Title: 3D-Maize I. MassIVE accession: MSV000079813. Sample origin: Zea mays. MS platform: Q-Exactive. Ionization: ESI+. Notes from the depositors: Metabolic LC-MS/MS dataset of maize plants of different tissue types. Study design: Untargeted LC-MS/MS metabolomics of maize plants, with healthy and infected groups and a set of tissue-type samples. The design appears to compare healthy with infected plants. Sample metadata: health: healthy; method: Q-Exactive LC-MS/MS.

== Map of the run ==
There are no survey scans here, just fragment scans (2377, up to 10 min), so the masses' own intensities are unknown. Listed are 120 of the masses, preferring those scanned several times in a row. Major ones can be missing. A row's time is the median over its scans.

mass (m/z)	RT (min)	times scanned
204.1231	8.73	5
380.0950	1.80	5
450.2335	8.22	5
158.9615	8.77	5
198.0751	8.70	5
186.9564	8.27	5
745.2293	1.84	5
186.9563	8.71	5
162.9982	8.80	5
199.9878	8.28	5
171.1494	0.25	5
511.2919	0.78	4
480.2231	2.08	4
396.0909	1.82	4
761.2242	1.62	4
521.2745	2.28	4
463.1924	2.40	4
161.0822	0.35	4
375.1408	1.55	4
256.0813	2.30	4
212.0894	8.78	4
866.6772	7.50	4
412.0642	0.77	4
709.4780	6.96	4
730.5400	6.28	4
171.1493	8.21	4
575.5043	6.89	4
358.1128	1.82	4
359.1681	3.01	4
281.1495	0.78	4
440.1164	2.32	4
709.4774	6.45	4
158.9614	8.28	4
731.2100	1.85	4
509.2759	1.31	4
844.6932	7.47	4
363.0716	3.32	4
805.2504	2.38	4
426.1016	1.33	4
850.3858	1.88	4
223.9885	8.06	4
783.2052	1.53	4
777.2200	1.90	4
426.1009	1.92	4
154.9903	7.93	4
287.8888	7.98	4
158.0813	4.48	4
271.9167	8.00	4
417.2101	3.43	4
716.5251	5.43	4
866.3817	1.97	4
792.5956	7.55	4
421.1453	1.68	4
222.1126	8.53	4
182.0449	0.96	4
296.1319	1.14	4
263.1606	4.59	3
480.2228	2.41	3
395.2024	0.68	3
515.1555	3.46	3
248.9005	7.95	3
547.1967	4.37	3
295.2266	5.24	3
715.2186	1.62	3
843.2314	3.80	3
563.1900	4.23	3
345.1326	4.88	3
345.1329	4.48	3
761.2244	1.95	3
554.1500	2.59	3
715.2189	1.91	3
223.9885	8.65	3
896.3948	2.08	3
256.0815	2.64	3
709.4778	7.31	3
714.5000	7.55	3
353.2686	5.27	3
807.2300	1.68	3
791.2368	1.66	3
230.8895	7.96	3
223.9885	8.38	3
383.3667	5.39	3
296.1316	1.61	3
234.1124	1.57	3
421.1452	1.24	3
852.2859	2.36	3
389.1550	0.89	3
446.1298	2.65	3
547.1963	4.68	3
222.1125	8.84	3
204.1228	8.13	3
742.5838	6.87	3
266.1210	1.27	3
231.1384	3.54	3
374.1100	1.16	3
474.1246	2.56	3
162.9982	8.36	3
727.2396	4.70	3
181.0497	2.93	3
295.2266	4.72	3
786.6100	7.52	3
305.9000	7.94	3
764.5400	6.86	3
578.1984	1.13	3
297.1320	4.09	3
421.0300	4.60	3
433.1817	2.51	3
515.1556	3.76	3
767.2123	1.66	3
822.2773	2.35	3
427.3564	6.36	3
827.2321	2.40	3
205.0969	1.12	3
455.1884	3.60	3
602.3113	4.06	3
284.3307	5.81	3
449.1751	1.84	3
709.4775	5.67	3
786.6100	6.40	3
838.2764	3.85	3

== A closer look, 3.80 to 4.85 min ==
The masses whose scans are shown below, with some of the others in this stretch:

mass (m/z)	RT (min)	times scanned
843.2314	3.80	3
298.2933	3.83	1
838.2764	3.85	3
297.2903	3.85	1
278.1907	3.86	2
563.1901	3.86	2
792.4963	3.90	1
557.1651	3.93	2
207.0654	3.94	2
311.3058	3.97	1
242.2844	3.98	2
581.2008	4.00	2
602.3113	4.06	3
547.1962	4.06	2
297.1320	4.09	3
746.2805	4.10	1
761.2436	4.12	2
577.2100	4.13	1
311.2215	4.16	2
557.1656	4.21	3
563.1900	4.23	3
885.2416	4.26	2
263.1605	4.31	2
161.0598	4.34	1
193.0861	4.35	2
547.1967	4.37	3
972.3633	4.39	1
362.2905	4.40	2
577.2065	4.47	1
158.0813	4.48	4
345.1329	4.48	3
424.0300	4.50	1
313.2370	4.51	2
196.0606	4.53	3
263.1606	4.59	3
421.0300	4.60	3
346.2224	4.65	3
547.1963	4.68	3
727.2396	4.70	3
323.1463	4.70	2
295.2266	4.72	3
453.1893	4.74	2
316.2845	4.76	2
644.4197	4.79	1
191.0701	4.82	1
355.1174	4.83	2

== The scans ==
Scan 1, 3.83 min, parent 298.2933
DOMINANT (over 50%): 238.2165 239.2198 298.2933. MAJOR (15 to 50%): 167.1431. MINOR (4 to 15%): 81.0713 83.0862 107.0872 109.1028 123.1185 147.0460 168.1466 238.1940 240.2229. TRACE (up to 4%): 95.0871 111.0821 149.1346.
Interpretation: Composition C18H37N2O+; not identified further. The selected precursor is its M+1 isotope peak. Confidence 0.95.

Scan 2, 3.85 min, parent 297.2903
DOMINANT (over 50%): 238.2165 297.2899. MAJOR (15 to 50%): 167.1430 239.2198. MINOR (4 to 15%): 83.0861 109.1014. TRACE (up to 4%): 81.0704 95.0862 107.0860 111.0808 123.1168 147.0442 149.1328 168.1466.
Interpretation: Composition C18H37N2O+; not identified further. Confidence 1.00.
Peak assignments: 297.2899: precursor; 238.2165: C15H28NO+ loss of C3H9N; 167.1430: C11H19O+; 109.1014: C8H13+; 83.0861: C6H11+

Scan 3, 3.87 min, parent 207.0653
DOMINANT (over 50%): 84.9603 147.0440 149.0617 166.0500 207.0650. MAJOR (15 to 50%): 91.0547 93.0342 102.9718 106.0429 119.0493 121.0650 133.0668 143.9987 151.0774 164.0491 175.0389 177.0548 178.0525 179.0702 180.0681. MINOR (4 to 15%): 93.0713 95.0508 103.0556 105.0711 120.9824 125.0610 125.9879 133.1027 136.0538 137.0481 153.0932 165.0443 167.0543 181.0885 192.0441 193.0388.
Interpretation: Composition C11H11O4+; not identified further. May be an in-source fragment. Much of the strong signal is not assigned to this ion.

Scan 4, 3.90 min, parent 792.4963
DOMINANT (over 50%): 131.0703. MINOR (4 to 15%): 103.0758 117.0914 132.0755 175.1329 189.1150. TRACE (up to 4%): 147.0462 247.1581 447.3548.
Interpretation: Low-mass fragments fit 117.0914 C6H13O2+, 103.0758 C5H11O2+.

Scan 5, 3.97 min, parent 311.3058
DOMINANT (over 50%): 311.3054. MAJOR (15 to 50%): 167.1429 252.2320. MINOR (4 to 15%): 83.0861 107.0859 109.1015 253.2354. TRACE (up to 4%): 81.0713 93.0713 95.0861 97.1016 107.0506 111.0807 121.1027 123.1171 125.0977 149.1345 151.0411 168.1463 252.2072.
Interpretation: Composition C19H39N2O+; not identified further. Confidence 0.95.
Peak assignments: 311.3054: precursor; 252.2320: C16H30NO+ loss of C3H9N; 167.1429: C11H19O+; 123.1171: C9H15+; 111.0807: C7H11O+; 109.1015: C8H13+; 107.0859: C8H11+; 97.1016: C7H13+; 95.0861: C7H11+; 83.0861: C6H11+

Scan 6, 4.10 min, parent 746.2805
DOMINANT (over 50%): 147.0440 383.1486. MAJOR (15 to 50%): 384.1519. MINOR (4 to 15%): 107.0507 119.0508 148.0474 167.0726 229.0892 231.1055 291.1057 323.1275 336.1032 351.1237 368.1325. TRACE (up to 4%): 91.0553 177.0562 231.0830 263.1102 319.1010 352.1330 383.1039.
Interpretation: Likely formula C40H40O13 ([M+NH4]+, ion C40H44NO13+). Confidence 0.98.
Peak assignments: 383.1486: C22H23O6+; 351.1237: C21H19O5+; 336.1032: C23H14NO2+; 323.1275: C20H19O4+; 167.0726: C12H9N+•; 147.0440: C9H7O2+

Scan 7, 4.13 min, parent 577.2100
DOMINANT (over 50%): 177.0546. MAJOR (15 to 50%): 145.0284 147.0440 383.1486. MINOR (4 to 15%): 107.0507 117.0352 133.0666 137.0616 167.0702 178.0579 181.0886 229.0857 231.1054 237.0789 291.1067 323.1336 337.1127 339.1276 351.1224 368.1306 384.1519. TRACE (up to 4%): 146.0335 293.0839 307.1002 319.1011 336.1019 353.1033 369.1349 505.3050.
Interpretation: Composition C32H33O10+; not identified further. Confidence 0.90.
Peak assignments: 383.1486: C22H23O6+; 351.1224: C21H19O5+; 337.1127: C13H21O10+; 323.1336: C13H23O9+; 291.1067: C12H19O8+; 229.0857: C14H13O3+; 177.0546: C10H9O3+; 167.0702: C9H11O3+; 147.0440: C9H7O2+; 145.0284: C9H5O2+

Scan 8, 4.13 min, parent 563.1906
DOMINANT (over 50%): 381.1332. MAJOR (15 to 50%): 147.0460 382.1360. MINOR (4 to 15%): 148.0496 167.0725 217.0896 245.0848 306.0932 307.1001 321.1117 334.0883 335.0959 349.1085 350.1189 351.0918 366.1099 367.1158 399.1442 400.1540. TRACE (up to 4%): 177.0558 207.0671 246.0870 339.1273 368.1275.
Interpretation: Composition C31H31O10+; not identified further. Confidence 0.99.
Peak assignments: 399.1442: C22H23O7+; 381.1332: C22H21O6+; 366.1099: C21H18O6+•; 349.1085: C21H17O5+; 321.1117: C20H17O4+

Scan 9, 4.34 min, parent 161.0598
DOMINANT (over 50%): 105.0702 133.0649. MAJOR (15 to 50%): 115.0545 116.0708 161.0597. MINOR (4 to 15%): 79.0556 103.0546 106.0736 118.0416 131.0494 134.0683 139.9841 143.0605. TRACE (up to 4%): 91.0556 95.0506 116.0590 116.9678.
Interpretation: Composition C10H9O2+; not identified further. May be an in-source fragment. Confidence 1.00.
Peak assignments: 161.0597: precursor; 133.0649: C9H9O+ loss of CO; 131.0494: C9H7O+ loss of CH2O; 115.0545: C9H7+ loss of CH2O2; 105.0702: C8H9+ loss of C2O2; 103.0546: C8H7+ loss of C2H2O2

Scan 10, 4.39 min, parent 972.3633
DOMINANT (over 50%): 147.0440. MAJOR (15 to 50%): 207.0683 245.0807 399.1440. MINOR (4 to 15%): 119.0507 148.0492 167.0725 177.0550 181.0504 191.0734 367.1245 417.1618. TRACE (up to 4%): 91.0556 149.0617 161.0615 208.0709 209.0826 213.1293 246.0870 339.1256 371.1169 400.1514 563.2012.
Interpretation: Best ion formula, uncertain: C51H58NO18+. Confidence 0.65.
Peak assignments: 417.1618: C15H29O13+; 399.1440: C22H23O7+; 367.1245: C14H23O11+; 245.0807: C14H13O4+; 207.0683: C14H9NO+•; 181.0504: C9H9O4+; 177.0550: C10H9O3+; 167.0725: C12H9N+•; 147.0440: C9H7O2+

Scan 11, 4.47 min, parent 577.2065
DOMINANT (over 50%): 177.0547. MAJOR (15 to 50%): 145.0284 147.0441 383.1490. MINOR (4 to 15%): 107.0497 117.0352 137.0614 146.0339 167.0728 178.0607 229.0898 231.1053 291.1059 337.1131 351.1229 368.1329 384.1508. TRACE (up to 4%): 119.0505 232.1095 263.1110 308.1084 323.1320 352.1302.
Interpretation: Composition C32H33O10+; not identified further. Confidence 0.90.
Peak assignments: 383.1490: C22H23O6+; 351.1229: C21H19O5+; 337.1131: C13H21O10+; 177.0547: C10H9O3+; 147.0441: C9H7O2+; 145.0284: C9H5O2+; 107.0497: C7H7O+

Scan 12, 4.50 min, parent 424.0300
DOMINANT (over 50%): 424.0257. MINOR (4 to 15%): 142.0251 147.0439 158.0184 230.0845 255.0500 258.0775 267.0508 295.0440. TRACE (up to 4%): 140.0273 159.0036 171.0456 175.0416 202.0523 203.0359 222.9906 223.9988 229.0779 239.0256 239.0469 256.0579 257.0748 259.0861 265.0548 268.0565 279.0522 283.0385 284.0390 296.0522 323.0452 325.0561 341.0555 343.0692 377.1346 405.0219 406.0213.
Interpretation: Mass differences fit H2O to 406.0213.

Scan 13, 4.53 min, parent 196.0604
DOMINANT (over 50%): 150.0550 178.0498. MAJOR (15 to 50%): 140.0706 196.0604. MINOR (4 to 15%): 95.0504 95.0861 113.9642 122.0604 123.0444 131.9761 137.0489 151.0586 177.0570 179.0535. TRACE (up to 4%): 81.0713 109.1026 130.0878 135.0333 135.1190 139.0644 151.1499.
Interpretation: Likely formula C9H9NO4 ([M+H]+, ion C9H10NO4+). This scan alone may not settle the call. Confidence 0.92.
Peak assignments: 196.0604: precursor; 178.0498: C9H8NO3+ loss of H2O; 150.0550: C8H8NO2+ loss of CH2O2; 140.0706: C7H10NO2+ loss of C2O2; 123.0444: C7H7O2+ loss of C2H3NO2; 122.0604: C7H8NO+ loss of C2H2O3; 95.0504: C6H7O+
Candidates for C9H9NO4 [M+H]+, with the chance of each: 2-Hydroxy-7-methoxy-2H-1,4-benzoxazin-3(4H)-one, COc1ccc2c(c1)OC(O)C(=O)N2 0.37; other 0.63

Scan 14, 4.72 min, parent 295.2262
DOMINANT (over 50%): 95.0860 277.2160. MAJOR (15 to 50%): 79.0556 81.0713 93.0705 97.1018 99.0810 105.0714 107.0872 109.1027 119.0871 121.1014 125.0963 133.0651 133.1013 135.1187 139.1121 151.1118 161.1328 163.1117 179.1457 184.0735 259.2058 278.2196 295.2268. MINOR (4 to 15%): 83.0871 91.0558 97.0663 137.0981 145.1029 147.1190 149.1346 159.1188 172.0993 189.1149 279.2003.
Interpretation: Level 3: C18H30O3 | [M+H]+ | FA 18:3;O or isomer.
Peak assignments: 295.2268: precursor; 277.2160: C18H29O2+ loss of H2O; 259.2058: C18H27O+ loss of 2 H2O; 163.1117: C11H15O+; 161.1328: C12H17+; 151.1118: C10H15O+; 139.1121: C9H15O+; 133.1013: C10H13+; 121.1014: C9H13+; 99.0810: C6H11O+; 97.1018: C7H13+; 95.0860: C7H11+; 93.0705: C7H9+

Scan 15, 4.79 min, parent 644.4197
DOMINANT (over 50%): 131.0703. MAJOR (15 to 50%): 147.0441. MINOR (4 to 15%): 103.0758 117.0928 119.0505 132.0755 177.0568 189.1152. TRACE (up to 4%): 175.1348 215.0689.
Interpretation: Likely formula C30H58O13 ([M+NH4]+, ion C30H62NO13+). Confidence 0.94.
Peak assignments: 147.0441: C9H7O2+; 131.0703: C6H11O3+; 119.0505: C8H7O+; 103.0758: C5H11O2+

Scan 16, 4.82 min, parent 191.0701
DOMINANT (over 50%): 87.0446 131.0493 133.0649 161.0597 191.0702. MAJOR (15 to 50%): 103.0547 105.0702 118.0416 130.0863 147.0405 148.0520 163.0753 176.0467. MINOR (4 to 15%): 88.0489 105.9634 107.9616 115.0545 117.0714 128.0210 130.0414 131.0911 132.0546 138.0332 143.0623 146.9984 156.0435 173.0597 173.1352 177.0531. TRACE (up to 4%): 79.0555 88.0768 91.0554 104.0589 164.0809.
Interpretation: Composition C11H11O3+; not identified further. Confidence 0.99.
Peak assignments: 191.0702: precursor; 176.0467: C10H8O3+•; 173.0597: C11H9O2+ loss of H2O; 163.0753: C10H11O2+ loss of CO; 161.0597: C10H9O2+ loss of CH2O; 148.0520: C9H8O2+•; 133.0649: C9H9O+ loss of C2H2O2; 131.0493: C9H7O+ loss of C2H4O2; 130.0414: C9H6O+•; 118.0416: C8H6O+•; 115.0545: C9H7+ loss of C2H4O3; 105.0702: C8H9+ loss of C3H2O3; 103.0547: C8H7+ loss of C3H4O3; 87.0446: C4H7O2+

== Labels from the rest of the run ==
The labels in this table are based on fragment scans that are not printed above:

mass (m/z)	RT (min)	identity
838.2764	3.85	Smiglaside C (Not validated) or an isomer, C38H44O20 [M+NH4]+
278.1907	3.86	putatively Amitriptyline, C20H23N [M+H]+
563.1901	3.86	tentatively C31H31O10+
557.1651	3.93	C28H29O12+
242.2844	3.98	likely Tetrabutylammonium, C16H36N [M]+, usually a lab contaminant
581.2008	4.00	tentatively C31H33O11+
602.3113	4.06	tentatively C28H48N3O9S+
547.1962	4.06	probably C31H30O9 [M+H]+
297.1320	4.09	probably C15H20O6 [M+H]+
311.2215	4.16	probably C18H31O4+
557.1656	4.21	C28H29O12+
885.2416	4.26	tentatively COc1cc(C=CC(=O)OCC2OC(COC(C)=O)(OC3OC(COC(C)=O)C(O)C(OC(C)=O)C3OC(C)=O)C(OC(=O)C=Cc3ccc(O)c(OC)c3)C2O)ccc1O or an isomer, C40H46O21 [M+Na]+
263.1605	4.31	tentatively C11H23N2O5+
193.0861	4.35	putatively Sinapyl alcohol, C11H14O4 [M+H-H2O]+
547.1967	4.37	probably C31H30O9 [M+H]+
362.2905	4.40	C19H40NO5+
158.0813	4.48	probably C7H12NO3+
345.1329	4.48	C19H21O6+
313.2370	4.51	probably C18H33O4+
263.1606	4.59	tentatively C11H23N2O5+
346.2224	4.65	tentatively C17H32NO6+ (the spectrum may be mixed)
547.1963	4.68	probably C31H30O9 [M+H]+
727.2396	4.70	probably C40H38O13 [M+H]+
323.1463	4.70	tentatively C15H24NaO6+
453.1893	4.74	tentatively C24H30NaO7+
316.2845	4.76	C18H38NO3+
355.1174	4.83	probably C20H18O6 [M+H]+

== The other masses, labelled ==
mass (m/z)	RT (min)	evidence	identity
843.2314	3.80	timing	probably [M+Na]+ of the molecule that gives 838.2764 (Smiglaside C (Not validated) or an isomer)
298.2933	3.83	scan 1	perhaps an isotope peak of C18H37N2O+
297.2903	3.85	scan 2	C18H37N2O+
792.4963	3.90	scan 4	unknown
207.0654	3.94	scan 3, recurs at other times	probably C11H11O4+ (the spectrum may be mixed) (perhaps background, or a peak's tail)
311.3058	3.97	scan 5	C19H39N2O+
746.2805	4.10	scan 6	probably C40H40O13 [M+NH4]+
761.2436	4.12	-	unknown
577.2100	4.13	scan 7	C32H33O10+
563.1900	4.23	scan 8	C31H31O10+
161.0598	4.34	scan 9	C10H9O2+
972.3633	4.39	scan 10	tentatively C51H58NO18+
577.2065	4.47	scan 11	C32H33O10+
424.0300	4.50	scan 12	unknown
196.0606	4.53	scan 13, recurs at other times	probably C9H9NO4 [M+H]+ (perhaps background, or a peak's tail)
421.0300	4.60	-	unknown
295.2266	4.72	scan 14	tentatively FA 18:3;O or an isomer, C18H30O3 [M+H]+
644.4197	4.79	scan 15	probably C30H58O13 [M+NH4]+
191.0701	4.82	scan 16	C11H11O3+

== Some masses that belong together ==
- At 3.85 min, 2 masses probably come from one molecule, Smiglaside C (Not validated) or an isomer (C38H44O20): 838.2764 [M+NH4]+ and 843.2314 [M+Na]+.